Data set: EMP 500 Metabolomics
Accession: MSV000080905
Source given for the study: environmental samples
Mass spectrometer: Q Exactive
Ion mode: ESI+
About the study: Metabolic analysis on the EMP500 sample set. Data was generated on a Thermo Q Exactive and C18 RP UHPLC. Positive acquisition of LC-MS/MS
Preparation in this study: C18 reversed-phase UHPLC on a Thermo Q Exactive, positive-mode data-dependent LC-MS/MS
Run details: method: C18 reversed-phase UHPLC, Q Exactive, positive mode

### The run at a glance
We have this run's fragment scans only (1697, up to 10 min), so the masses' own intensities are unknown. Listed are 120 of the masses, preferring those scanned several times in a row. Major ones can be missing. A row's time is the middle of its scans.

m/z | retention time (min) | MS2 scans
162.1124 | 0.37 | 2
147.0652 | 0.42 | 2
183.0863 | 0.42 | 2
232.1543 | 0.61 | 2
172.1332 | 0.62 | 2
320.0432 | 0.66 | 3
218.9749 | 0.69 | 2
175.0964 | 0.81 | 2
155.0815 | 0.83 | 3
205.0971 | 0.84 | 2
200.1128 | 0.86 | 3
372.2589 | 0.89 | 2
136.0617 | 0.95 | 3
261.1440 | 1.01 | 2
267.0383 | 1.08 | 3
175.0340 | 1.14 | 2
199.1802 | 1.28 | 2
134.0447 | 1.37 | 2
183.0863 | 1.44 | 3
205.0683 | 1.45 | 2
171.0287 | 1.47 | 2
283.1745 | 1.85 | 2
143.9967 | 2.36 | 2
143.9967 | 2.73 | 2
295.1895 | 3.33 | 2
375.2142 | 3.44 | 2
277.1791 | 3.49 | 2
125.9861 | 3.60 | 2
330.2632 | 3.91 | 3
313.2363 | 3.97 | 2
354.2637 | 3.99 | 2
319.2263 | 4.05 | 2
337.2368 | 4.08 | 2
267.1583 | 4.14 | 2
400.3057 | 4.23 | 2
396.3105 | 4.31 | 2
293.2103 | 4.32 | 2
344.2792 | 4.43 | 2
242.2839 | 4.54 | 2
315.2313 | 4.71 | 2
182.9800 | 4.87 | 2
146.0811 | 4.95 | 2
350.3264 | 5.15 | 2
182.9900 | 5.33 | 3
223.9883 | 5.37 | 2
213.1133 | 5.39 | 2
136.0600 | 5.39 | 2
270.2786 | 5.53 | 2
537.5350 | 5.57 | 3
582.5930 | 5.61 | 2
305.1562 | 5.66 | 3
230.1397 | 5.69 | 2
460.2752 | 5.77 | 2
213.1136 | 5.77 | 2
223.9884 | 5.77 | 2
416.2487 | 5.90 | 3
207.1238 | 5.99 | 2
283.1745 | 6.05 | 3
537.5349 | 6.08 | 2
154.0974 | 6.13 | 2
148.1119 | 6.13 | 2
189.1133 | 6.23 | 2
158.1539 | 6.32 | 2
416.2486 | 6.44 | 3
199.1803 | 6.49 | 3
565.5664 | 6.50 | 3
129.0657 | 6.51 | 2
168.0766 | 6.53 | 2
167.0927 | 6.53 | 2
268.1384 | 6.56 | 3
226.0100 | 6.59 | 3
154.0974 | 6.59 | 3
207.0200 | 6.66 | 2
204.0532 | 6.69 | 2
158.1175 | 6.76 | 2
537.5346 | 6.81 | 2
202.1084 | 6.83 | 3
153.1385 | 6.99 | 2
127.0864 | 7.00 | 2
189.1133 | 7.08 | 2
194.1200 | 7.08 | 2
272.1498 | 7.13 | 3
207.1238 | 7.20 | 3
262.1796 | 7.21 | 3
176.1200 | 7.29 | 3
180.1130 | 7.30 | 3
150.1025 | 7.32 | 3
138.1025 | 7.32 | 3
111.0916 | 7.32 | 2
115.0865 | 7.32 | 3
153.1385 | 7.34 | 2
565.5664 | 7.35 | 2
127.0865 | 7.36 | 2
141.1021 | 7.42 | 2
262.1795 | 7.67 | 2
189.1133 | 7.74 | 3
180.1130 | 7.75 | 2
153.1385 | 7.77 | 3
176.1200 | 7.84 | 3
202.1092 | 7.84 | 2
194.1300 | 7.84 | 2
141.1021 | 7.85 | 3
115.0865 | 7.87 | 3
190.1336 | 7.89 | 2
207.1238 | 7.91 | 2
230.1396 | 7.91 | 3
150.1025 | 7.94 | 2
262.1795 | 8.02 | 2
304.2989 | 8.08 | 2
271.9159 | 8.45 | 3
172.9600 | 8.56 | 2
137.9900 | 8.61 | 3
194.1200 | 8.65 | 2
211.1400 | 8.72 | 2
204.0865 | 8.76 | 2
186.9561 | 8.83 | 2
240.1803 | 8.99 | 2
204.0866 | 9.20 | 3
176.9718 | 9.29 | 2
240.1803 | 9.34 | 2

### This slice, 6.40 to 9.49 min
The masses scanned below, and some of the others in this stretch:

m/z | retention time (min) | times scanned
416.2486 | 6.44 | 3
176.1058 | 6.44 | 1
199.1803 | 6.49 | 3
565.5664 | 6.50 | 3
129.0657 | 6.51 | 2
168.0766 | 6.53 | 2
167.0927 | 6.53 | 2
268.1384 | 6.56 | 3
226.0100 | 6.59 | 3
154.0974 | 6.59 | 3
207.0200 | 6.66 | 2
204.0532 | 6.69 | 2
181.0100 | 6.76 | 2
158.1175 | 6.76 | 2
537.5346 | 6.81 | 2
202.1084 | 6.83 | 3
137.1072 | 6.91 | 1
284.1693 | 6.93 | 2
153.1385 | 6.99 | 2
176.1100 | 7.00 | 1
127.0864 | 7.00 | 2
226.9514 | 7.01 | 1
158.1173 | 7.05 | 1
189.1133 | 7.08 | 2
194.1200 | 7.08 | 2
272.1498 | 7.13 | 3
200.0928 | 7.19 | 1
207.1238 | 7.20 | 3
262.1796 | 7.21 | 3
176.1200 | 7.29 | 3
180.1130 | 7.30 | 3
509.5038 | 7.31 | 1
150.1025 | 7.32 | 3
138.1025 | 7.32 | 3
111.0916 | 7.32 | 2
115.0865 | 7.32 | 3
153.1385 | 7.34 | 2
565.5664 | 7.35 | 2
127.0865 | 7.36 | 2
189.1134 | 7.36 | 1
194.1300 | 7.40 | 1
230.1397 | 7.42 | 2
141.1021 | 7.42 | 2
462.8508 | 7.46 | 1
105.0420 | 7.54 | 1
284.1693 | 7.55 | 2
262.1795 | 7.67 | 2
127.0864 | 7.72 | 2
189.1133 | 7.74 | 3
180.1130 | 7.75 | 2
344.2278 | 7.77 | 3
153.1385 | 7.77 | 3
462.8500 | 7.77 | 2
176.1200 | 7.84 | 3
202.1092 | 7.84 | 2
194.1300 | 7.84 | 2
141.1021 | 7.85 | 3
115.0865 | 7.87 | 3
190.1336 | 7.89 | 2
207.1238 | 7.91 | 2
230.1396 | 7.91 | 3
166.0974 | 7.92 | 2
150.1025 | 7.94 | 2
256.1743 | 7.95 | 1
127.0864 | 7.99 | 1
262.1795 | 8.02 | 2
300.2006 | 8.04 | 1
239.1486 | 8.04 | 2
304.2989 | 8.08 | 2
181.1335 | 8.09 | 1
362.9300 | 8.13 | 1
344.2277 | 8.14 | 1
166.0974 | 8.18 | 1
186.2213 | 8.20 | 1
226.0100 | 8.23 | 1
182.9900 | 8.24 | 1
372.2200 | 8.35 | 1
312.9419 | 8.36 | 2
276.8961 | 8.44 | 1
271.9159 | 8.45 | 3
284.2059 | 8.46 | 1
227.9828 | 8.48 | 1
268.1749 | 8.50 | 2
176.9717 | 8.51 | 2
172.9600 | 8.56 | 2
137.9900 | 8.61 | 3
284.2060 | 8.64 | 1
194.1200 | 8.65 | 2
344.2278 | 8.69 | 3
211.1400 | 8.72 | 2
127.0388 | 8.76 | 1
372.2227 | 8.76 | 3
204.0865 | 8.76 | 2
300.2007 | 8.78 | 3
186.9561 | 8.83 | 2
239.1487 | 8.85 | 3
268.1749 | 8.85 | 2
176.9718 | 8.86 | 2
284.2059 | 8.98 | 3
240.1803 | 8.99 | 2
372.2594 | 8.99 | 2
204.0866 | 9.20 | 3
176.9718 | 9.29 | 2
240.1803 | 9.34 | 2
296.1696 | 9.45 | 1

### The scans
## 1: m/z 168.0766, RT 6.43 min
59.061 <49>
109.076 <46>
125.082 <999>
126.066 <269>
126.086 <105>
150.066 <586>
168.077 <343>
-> Ion formula C7H10N3O2+; adduct and structure open.

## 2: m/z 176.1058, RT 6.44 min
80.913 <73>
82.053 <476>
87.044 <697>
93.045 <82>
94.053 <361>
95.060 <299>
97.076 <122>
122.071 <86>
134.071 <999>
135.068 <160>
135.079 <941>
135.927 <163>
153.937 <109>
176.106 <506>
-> Ion formula probably C11H14NO+. This spectrum alone may not be enough to confirm it. Much of the strong signal is not assigned to this ion.

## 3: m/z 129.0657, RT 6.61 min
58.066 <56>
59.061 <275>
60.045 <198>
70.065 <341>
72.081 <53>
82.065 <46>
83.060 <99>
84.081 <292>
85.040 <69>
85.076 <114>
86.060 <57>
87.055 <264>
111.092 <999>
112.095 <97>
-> Ion formula C5H9N2O2+; adduct and structure open. Much of the strong signal is not assigned to this ion.

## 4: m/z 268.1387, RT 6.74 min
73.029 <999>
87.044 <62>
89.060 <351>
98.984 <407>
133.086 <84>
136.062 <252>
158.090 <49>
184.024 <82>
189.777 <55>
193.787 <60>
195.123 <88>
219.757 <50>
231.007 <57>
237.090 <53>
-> Fragments with one fitting formula: 89.060 C4H9O2+, 87.044 C4H7O2+, 73.029 C3H5O2+. Possible markers: 89.060 (polyethylene glycol unit).

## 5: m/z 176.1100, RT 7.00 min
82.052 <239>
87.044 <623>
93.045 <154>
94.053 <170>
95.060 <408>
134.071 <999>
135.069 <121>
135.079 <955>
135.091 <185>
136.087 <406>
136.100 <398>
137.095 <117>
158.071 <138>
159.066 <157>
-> Not annotated.

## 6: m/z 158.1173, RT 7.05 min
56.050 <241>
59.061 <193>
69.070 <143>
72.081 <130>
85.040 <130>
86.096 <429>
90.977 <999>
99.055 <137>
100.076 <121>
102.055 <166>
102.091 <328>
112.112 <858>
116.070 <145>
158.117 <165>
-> Ion C8H16NO2+, likely [M+H]+ of C8H15NO2; structure open. Likely class: Carboxylic acids and derivatives.
Possible structures for C8H15NO2 [M+H]+ (probability): 2-(ethenylamino)-4-methylpentanoic acid, C=CNC(CC(C)C)C(=O)O: 6% | 2-methyl-4-(2-methylpropyl)-1,3-oxazolidin-5-one, CC(C)CC1NC(C)OC1=O: 6% | something else: 88%
Fragment ions: 56.050: C3H6N+ | 69.070: C5H9+ loss of C3H7NO2 | 72.081: C4H10N+ loss of C4H6O2 | 86.096: C5H12N+ loss of C3H4O2 | 100.076: C5H10NO+ loss of C3H6O | 102.055: C4H8NO2+ loss of C4H8 | 102.091: C5H12NO+ loss of C3H4O | 112.112: C7H14N+ loss of CH2O2 | 116.070: C5H10NO2+ loss of C3H6 | 158.117: precursor

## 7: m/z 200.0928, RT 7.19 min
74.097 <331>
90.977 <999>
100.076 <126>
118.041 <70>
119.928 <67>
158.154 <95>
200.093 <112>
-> Fragments with one fitting formula: 100.076 C5H10NO+, 74.097 C4H12N+.

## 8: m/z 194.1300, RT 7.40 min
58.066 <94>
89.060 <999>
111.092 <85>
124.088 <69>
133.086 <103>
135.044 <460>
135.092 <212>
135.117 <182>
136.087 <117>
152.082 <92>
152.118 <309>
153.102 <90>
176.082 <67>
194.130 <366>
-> Fragments with one fitting formula: 153.102 C8H13N2O+, 135.117 C10H15+, 135.092 C8H11N2+, 111.092 C6H11N2+, 58.066 C3H8N+.

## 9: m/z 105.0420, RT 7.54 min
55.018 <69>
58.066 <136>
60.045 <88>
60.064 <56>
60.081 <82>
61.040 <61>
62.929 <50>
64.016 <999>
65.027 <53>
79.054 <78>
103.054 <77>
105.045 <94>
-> Fragments with one fitting formula: 60.045 C2H6NO+.

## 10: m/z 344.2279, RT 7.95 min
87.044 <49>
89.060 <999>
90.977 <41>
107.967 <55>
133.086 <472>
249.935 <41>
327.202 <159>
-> Best structure, with high confidence: heptaethylene glycol, OCCOCCOCCOCCOCCOCCOCCO (C14H30O8, [M+NH4]+). Likely class: Organooxygen compounds.
Possible structures for C14H30O8 [M+NH4]+ (probability): heptaethylene glycol, OCCOCCOCCOCCOCCOCCOCCO: 94% | something else: 6%
Fragment ions: 87.044: C4H7O2+ | 89.060: C4H9O2+ from *CCOCCO | 133.086: C6H13O3+ from *CCOCCOCCO | 327.202: C14H31O8+ loss of NH3

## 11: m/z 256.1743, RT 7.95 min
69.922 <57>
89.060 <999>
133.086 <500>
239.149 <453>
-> Best structure, with high confidence: pentaethylene glycol, OCCOCCOCCOCCOCCO (C10H22O6, [M+NH4]+). Likely class: Organooxygen compounds.
Possible structures for C10H22O6 [M+NH4]+ (probability): pentaethylene glycol, OCCOCCOCCOCCOCCO: 91% | something else: 9%
Fragment ions: 89.060: C4H9O2+ from *CCOCCO | 133.086: C6H13O3+ from *CCOCCOCCO | 239.149: C10H23O6+ loss of NH3

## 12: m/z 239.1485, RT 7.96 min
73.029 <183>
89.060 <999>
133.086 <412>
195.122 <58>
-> Ion formula C10H23O6+; adduct and structure open. Likely class: Organooxygen compounds.
Fragment ions: 73.029: C3H5O2+ | 89.060: C4H9O2+ | 133.086: C6H13O3+ | 195.122: C8H19O5+ loss of C2H4O

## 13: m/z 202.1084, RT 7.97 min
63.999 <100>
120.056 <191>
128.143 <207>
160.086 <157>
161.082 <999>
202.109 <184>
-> Ion formula C10H12N5+; adduct and structure open.
Fragment ions: 120.056: C6H6N3+ loss of C4H6N2 | 160.086: C9H10N3+ loss of CH2N2 | 161.082: C8H9N4+ loss of C2H3N | 202.109: precursor

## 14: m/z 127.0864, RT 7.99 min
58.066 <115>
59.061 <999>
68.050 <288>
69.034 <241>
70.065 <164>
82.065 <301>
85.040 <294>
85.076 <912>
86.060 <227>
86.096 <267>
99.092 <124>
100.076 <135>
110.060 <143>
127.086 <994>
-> Ion C6H11N2O+, likely [M+H]+ of C6H10N2O; structure open.
Possible structures for C6H10N2O [M+H]+ (probability): 2,4-dimethyl-4,5-dihydro-1H-pyrimidin-6-one, CC1=NC(C)CC(=O)N1: 9% | 2,5-dimethyl-4,5-dihydro-1H-pyrimidin-6-one, CC1=NCC(C)C(=O)N1: 6% | something else: 85%
Fragment ions: 58.066: C3H8N+ loss of C3H3NO | 59.061: C2H7N2+ loss of C4H4O | 68.050: C4H6N+ loss of C2H5NO | 69.034: C4H5O+ loss of C2H6N2 | 70.065: C4H8N+ loss of C2H3NO | 82.065: C5H8N+ loss of CH3NO | 85.040: C3H5N2O+ loss of C3H6 | 85.076: C4H9N2+ loss of C2H2O | 86.060: C4H8NO+ loss of C2H3N | 99.092: C5H11N2+ loss of CO | 100.076: C5H10NO+ loss of HCN | 110.060: C6H8NO+ loss of NH3 | 127.086: precursor

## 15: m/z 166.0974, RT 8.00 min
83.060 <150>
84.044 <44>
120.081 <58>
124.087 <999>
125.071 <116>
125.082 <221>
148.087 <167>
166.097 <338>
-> Ion formula C8H12N3O+; adduct and structure open.
Fragment ions: 83.060: C4H7N2+ loss of C4H5NO | 84.044: C4H6NO+ loss of C4H6N2 | 124.087: C6H10N3+ loss of C2H2O | 125.071: C6H9N2O+ loss of C2H3N | 148.087: C8H10N3+ loss of H2O | 166.097: precursor

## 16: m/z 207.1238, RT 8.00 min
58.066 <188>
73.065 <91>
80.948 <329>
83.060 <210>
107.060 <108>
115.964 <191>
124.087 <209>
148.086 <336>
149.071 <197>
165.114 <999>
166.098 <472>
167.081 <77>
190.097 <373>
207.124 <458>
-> Ion formula C10H15N4O+; adduct and structure open.
Fragment ions: 58.066: C3H8N+ | 73.065: C4H9O+ | 83.060: C4H7N2+ | 107.060: C6H7N2+ | 124.087: C6H10N3+ loss of C4H5NO | 148.086: C8H10N3+ loss of C2H5NO | 149.071: C8H9N2O+ loss of C2H6N2 | 165.114: C8H13N4+ loss of C2H2O | 166.098: C8H12N3O+ loss of C2H3N | 190.097: C10H12N3O+ loss of NH3 | 207.124: precursor

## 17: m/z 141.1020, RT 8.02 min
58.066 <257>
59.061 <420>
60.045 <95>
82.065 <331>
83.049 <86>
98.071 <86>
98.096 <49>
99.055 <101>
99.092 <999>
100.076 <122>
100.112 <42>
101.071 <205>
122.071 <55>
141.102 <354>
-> Ion formula C7H13N2O+; adduct and structure open.
Fragment ions: 58.066: C3H8N+ loss of C4H5NO | 59.061: C2H7N2+ loss of C5H6O | 60.045: C2H6NO+ loss of C5H7N | 82.065: C5H8N+ loss of C2H5NO | 83.049: C5H7O+ loss of C2H6N2 | 98.096: C6H12N+ loss of HNCO | 99.055: C4H7N2O+ loss of C3H6 | 99.092: C5H11N2+ loss of C2H2O | 100.076: C5H10NO+ loss of C2H3N | 101.071: C4H9N2O+ loss of C3H4 | 141.102: precursor

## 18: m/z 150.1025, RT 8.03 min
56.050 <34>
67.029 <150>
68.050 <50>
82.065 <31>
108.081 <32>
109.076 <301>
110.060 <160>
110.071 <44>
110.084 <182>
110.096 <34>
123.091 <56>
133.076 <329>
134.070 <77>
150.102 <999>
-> Ion formula C8H12N3+; adduct and structure open.
Fragment ions: 56.050: C3H6N+ loss of C5H6N2 | 67.029: C3H3N2+ loss of C5H9N | 68.050: C4H6N+ loss of C4H6N2 | 82.065: C5H8N+ loss of C3H4N2 | 108.081: C7H10N+ loss of CH2N2 | 109.076: C6H9N2+ loss of C2H3N | 110.071: C5H8N3+ loss of C3H4 | 110.096: C7H12N+ loss of CN2 | 123.091: C7H11N2+ loss of HCN | 133.076: C8H9N2+ loss of NH3 | 134.070: C7H8N3+ loss of CH4 | 150.102: precursor

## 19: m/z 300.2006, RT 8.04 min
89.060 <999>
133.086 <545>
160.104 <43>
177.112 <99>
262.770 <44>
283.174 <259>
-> Best structure, with high confidence: Hexaethylene glycol, OCCOCCOCCOCCOCCOCCO (C12H26O7, [M+NH4]+). Likely class: Organooxygen compounds.
Possible structures for C12H26O7 [M+NH4]+ (probability): Hexaethylene glycol, OCCOCCOCCOCCOCCOCCO: 93% | something else: 7%
Fragment ions: 89.060: C4H9O2+ from *CCOCCO | 133.086: C6H13O3+ from *CCOCCOCCO | 283.174: C12H27O7+ loss of NH3

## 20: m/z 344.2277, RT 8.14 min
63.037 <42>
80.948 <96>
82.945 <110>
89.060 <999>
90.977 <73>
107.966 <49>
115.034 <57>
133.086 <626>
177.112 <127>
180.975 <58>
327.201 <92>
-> Best structure, with high confidence: heptaethylene glycol, OCCOCCOCCOCCOCCOCCOCCO (C14H30O8, [M+NH4]+). Likely class: Organooxygen compounds.
Possible structures for C14H30O8 [M+NH4]+ (probability): heptaethylene glycol, OCCOCCOCCOCCOCCOCCOCCO: 93% | something else: 7%
Fragment ions: 89.060: C4H9O2+ from *CCOCCO | 133.086: C6H13O3+ from *CCOCCOCCO | 177.112: C8H17O4+ from *CCOCCOCCOCCO | 327.201: C14H31O8+ loss of NH3

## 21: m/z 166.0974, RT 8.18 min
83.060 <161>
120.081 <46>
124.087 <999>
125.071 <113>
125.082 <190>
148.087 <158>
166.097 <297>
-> Ion C8H12N3O+, likely [M+H]+ of C8H11N3O; structure open.
Possible structures for C8H11N3O [M+H]+ (probability): N-(2,5-dimethylpyrimidin-4-yl)acetamide, CC(=O)Nc1nc(C)ncc1C (in silico): 9% | CC(=O)Nc1cnc(C)nc1C (in silico): 4% | CC(=O)Nc1nc(C)cnc1C (in silico): 4% | something else: 83%
Fragment ions: 83.060: C4H7N2+ loss of C4H5NO | 124.087: C6H10N3+ loss of C2H2O | 125.071: C6H9N2O+ loss of C2H3N | 148.087: C8H10N3+ loss of H2O | 166.097: precursor

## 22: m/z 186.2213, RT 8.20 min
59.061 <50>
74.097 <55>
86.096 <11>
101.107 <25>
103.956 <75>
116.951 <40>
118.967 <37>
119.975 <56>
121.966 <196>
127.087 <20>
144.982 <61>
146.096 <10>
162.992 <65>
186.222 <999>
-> Ion formula probably C12H28N+. This spectrum alone may not be enough to confirm it.

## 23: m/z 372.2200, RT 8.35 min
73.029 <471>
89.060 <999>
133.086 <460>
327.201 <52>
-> Ion C15H34NO9+, likely [M+NH4]+ of C15H30O9; structure open. Likely class: Carboxylic acids and derivatives.
Possible structures for C15H30O9 [M+NH4]+ (probability): O=COCCOCCOCCOCCOCCOCCOCCO (in silico): 22% | O=C(O)CCOCCOCCOCCOCCOCCOCCO: 5% | something else: 73%
Fragment ions: 73.029: C3H5O2+ | 89.060: C4H9O2+ | 133.086: C6H13O3+ | 327.201: C14H31O8+ loss of CH3NO

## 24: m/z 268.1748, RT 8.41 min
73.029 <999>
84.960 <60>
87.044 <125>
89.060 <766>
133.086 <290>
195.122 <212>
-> Ion formula C11H26NO6+; adduct and structure open.
Fragment ions: 73.029: C3H5O2+ | 87.044: C4H7O2+ | 89.060: C4H9O2+ | 133.086: C6H13O3+ | 195.122: C8H19O5+ loss of C3H7NO

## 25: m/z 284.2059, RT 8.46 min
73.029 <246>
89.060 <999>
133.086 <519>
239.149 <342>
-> Ion C12H30NO6+, likely [M+NH4]+ of C12H26O6; structure open. Likely class: Organooxygen compounds.
Possible structures for C12H26O6 [M+NH4]+ (probability): 3,6,9,12,15-Pentaoxaheptadecan-1-ol, CCOCCOCCOCCOCCOCCO: 33% | something else: 67%
Fragment ions: 73.029: C3H5O2+ | 89.060: C4H9O2+ | 133.086: C6H13O3+ | 239.149: C10H23O6+ loss of C2H7N

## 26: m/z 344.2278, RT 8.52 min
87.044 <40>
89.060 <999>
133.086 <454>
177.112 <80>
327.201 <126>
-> Best structure, with high confidence: heptaethylene glycol, OCCOCCOCCOCCOCCOCCOCCO (C14H30O8, [M+NH4]+). Likely class: Organooxygen compounds.
Possible structures for C14H30O8 [M+NH4]+ (probability): heptaethylene glycol, OCCOCCOCCOCCOCCOCCOCCO: 96% | something else: 4%
Fragment ions: 87.044: C4H7O2+ | 89.060: C4H9O2+ from *CCOCCO | 133.086: C6H13O3+ from *CCOCCOCCO | 177.112: C8H17O4+ from *CCOCCOCCOCCO | 327.201: C14H31O8+ loss of NH3

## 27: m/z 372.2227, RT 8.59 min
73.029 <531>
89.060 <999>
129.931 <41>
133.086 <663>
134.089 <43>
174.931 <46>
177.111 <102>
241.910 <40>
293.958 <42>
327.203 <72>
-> Ion C15H34NO9+, likely [M+NH4]+ of C15H30O9; structure open. Likely class: Carboxylic acids and derivatives.
Possible structures for C15H30O9 [M+NH4]+ (probability): O=COCCOCCOCCOCCOCCOCCOCCO (in silico): 22% | O=C(O)CCOCCOCCOCCOCCOCCOCCO: 5% | something else: 73%
Fragment ions: 73.029: C3H5O2+ | 89.060: C4H9O2+ | 133.086: C6H13O3+ | 177.111: C8H17O4+ | 327.203: C14H31O8+ loss of CH3NO

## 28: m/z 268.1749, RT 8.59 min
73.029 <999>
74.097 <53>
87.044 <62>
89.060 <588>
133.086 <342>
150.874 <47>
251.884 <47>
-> Ion formula C11H26NO6+; adduct and structure open.
Fragment ions: 73.029: C3H5O2+ | 87.044: C4H7O2+ | 89.060: C4H9O2+ | 133.086: C6H13O3+

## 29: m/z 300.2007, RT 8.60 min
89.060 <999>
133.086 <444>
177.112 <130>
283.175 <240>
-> Best structure, with high confidence: Hexaethylene glycol, OCCOCCOCCOCCOCCOCCO (C12H26O7, [M+NH4]+). Likely class: Organooxygen compounds.
Possible structures for C12H26O7 [M+NH4]+ (probability): Hexaethylene glycol, OCCOCCOCCOCCOCCOCCO: 94% | something else: 6%
Fragment ions: 89.060: C4H9O2+ from *CCOCCO | 133.086: C6H13O3+ from *CCOCCOCCO | 283.175: C12H27O7+ loss of NH3

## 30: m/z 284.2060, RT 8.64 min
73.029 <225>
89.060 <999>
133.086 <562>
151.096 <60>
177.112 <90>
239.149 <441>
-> Ion C12H30NO6+, likely [M+NH4]+ of C12H26O6; structure open. Likely class: Organooxygen compounds.
Possible structures for C12H26O6 [M+NH4]+ (probability): 3,6,9,12,15-Pentaoxaheptadecan-1-ol, CCOCCOCCOCCOCCOCCO: 34% | something else: 66%
Fragment ions: 73.029: C3H5O2+ | 89.060: C4H9O2+ | 133.086: C6H13O3+ | 151.096: C6H15O4+ | 239.149: C10H23O6+ loss of C2H7N

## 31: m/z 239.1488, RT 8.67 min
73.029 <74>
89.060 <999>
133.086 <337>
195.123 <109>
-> Ion formula C10H23O6+; adduct and structure open. Likely class: Organooxygen compounds. May be an in-source fragment.
Fragment ions: 73.029: C3H5O2+ | 89.060: C4H9O2+ | 133.086: C6H13O3+ | 195.123: C8H19O5+ loss of C2H4O

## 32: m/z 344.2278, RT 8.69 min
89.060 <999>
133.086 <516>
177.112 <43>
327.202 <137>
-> Best structure, with high confidence: heptaethylene glycol, OCCOCCOCCOCCOCCOCCOCCO (C14H30O8, [M+NH4]+). Likely class: Organooxygen compounds.
Possible structures for C14H30O8 [M+NH4]+ (probability): heptaethylene glycol, OCCOCCOCCOCCOCCOCCOCCO: 95% | something else: 5%
Fragment ions: 89.060: C4H9O2+ from *CCOCCO | 133.086: C6H13O3+ from *CCOCCOCCO | 177.112: C8H17O4+ from *CCOCCOCCOCCO | 327.202: C14H31O8+ loss of NH3

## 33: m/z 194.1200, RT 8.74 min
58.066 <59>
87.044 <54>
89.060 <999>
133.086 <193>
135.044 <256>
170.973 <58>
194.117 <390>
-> Ion formula C11H16NO2+; adduct and structure open.
Fragment ions: 58.066: C3H8N+ | 87.044: C4H7O2+ | 135.044: C8H7O2+ loss of C3H9N | 194.117: precursor

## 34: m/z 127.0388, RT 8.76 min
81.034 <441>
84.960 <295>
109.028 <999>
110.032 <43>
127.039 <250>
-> Ion formula C6H7O3+; adduct and structure open.
Fragment ions: 81.034: C5H5O+ loss of CH2O2 | 109.028: C6H5O2+ loss of H2O | 127.039: precursor

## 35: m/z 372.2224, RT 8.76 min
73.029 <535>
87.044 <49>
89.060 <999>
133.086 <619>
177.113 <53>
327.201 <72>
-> Ion C15H34NO9+, likely [M+NH4]+ of C15H30O9; structure open. Likely class: Carboxylic acids and derivatives.
Possible structures for C15H30O9 [M+NH4]+ (probability): O=COCCOCCOCCOCCOCCOCCOCCO (in silico): 22% | O=C(O)CCOCCOCCOCCOCCOCCOCCO: 5% | something else: 73%
Fragment ions: 73.029: C3H5O2+ | 87.044: C4H7O2+ | 89.060: C4H9O2+ | 133.086: C6H13O3+ | 177.113: C8H17O4+ | 327.201: C14H31O8+ loss of CH3NO

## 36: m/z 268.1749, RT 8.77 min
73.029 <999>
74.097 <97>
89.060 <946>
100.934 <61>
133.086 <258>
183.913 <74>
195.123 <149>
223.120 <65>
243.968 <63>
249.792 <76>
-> Ion C11H26NO6+, likely [M+NH4]+ of C11H22O6; structure open.
Possible structures for C11H22O6 [M+NH4]+ (probability): CCOCCOCCOCCOCCOC=O (in silico): 10% | 3-[2-[2-[2-(2-hydroxyethoxy)ethoxy]ethoxy]ethoxy]propanal, O=CCCOCCOCCOCCOCCO: 9% | 2-[2-[2-[2-(oxiran-2-ylmethoxy)ethoxy]ethoxy]ethoxy]ethanol, OCCOCCOCCOCCOCC1CO1: 4% | something else: 77%
Fragment ions: 73.029: C3H5O2+ | 89.060: C4H9O2+ | 133.086: C6H13O3+ | 195.123: C8H19O5+ loss of C3H7NO

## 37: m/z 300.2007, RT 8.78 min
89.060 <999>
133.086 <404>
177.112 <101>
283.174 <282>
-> Best structure, with high confidence: Hexaethylene glycol, OCCOCCOCCOCCOCCOCCO (C12H26O7, [M+NH4]+). Likely class: Organooxygen compounds.
Possible structures for C12H26O7 [M+NH4]+ (probability): Hexaethylene glycol, OCCOCCOCCOCCOCCOCCO: 94% | something else: 6%
Fragment ions: 89.060: C4H9O2+ from *CCOCCO | 133.086: C6H13O3+ from *CCOCCOCCO | 283.174: C12H27O7+ loss of NH3

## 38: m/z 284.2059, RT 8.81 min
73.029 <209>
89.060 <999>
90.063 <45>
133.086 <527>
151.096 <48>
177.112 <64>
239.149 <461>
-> Ion C12H30NO6+, likely [M+NH4]+ of C12H26O6; structure open. Likely class: Organooxygen compounds.
Possible structures for C12H26O6 [M+NH4]+ (probability): 3,6,9,12,15-Pentaoxaheptadecan-1-ol, CCOCCOCCOCCOCCOCCO: 34% | something else: 66%
Fragment ions: 73.029: C3H5O2+ | 89.060: C4H9O2+ | 133.086: C6H13O3+ | 151.096: C6H15O4+ | 239.149: C10H23O6+ loss of C2H7N

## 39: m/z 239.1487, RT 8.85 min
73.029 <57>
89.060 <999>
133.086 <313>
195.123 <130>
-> Ion formula C10H23O6+; adduct and structure open. Likely class: Organooxygen compounds. May be an in-source fragment.
Fragment ions: 73.029: C3H5O2+ | 89.060: C4H9O2+ | 133.086: C6H13O3+ | 195.123: C8H19O5+ loss of C2H4O

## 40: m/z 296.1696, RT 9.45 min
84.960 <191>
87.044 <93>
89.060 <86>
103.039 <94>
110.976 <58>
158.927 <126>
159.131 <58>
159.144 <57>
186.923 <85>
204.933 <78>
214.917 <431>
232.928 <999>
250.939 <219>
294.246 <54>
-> Ion formula probably C12H26NO7+. Much of the strong signal is not assigned to this ion.

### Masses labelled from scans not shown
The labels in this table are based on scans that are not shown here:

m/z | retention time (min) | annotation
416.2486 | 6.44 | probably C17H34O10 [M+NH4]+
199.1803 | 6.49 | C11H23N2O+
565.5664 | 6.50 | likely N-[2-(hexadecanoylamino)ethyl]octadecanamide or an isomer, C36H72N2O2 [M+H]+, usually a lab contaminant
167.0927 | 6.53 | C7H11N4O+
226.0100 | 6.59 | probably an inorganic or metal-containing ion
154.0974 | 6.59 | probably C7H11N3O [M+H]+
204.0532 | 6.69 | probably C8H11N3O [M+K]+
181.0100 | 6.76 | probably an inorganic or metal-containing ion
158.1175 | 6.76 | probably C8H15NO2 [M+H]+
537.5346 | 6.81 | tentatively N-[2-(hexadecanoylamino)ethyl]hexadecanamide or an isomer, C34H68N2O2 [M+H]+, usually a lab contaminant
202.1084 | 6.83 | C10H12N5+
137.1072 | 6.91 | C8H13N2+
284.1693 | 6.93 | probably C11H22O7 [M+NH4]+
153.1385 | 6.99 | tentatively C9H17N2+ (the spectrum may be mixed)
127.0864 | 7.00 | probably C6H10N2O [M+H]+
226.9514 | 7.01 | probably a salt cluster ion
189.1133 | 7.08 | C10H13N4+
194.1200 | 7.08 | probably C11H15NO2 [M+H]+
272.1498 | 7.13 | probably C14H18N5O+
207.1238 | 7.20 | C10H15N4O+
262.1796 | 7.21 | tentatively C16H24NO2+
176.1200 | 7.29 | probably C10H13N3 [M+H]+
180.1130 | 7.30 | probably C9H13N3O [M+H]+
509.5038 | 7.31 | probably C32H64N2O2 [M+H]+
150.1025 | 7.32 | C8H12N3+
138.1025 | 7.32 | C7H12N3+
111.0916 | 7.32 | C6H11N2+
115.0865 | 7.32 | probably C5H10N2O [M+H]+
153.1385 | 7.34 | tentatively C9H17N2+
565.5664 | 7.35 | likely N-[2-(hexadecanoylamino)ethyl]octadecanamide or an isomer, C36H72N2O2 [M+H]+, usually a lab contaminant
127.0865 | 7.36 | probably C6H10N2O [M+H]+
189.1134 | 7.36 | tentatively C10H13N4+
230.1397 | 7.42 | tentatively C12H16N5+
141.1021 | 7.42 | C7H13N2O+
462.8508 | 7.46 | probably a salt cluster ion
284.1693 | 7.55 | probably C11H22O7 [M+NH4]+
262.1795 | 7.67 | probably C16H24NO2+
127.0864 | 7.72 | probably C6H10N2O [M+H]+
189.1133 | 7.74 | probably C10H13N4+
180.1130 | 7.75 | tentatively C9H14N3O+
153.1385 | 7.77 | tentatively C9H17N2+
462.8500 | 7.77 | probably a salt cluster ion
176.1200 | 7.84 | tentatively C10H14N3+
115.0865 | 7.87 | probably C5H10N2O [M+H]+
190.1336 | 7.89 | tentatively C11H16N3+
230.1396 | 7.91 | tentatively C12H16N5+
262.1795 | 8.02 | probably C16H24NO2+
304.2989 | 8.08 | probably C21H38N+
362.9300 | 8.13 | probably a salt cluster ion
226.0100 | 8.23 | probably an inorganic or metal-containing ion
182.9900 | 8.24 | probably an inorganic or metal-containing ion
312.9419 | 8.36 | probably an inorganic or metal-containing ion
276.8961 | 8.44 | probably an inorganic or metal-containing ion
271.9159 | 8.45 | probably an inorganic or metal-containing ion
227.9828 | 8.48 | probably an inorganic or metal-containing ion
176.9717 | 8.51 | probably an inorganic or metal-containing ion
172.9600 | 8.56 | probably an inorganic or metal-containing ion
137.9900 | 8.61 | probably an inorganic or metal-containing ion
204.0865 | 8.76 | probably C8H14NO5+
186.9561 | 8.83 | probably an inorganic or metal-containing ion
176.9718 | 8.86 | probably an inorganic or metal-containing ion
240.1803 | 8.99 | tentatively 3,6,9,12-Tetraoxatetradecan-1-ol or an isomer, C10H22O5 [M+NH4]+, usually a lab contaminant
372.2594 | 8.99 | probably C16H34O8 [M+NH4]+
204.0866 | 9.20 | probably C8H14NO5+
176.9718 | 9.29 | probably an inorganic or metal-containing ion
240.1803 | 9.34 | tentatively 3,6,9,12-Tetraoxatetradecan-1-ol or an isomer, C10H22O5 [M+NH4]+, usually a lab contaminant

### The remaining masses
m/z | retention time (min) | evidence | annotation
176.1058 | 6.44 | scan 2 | tentatively C11H14NO+ (the spectrum may be mixed)
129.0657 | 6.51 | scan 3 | probably C5H9N2O2+ (the spectrum may be mixed)
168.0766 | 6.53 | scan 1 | probably C7H10N3O2+
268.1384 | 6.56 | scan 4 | unlabelled
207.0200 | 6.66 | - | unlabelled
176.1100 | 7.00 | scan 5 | unlabelled
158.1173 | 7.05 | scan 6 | probably C8H15NO2 [M+H]+
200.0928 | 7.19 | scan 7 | unlabelled
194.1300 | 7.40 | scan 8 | unlabelled
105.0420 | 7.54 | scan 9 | unlabelled
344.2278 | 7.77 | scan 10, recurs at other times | heptaethylene glycol, C14H30O8 [M+NH4]+, usually a lab contaminant (perhaps background, or a peak's tail)
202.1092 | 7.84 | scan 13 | C10H12N5+
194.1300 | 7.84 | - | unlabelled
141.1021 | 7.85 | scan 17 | C7H13N2O+
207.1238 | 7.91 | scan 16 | C10H15N4O+
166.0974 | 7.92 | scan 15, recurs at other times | C8H12N3O+ (perhaps background, or a peak's tail)
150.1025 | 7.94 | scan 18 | C8H12N3+
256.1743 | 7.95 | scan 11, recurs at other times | pentaethylene glycol, C10H22O6 [M+NH4]+, usually a lab contaminant (perhaps background, or a peak's tail)
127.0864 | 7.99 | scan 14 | probably C6H10N2O [M+H]+
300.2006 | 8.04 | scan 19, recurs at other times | Hexaethylene glycol, C12H26O7 [M+NH4]+, usually a lab contaminant (perhaps background, or a peak's tail)
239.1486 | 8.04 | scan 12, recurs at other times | C10H23O6+ (perhaps background, or a peak's tail)
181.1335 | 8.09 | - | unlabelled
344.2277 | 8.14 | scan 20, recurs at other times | heptaethylene glycol, C14H30O8 [M+NH4]+, usually a lab contaminant (perhaps background, or a peak's tail)
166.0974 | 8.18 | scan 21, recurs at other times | probably C8H11N3O [M+H]+ (perhaps background, or a peak's tail)
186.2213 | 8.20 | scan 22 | tentatively C12H28N+
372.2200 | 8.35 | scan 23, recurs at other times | probably C15H30O9 [M+NH4]+ (perhaps background, or a peak's tail)
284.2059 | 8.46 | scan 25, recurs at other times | probably C12H26O6 [M+NH4]+ (perhaps background, or a peak's tail)
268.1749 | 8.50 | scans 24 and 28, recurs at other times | C11H26NO6+ (perhaps background, or a peak's tail)
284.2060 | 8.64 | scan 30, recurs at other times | probably C12H26O6 [M+NH4]+ (perhaps background, or a peak's tail)
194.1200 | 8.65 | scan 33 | C11H16NO2+
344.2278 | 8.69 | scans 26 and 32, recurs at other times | heptaethylene glycol, C14H30O8 [M+NH4]+, usually a lab contaminant (perhaps background, or a peak's tail)
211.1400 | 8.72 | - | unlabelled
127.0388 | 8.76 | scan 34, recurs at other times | C6H7O3+ (perhaps background, or a peak's tail)
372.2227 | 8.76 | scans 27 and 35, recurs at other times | probably C15H30O9 [M+NH4]+ (perhaps background, or a peak's tail)
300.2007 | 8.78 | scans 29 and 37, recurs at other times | Hexaethylene glycol, C12H26O7 [M+NH4]+, usually a lab contaminant (perhaps background, or a peak's tail)
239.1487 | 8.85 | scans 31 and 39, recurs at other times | C10H23O6+ (perhaps background, or a peak's tail)
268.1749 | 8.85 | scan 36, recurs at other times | probably C11H22O6 [M+NH4]+ (perhaps background, or a peak's tail)
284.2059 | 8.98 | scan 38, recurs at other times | probably C12H26O6 [M+NH4]+ (perhaps background, or a peak's tail)
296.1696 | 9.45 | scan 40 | tentatively C12H26NO7+ (the spectrum may be mixed)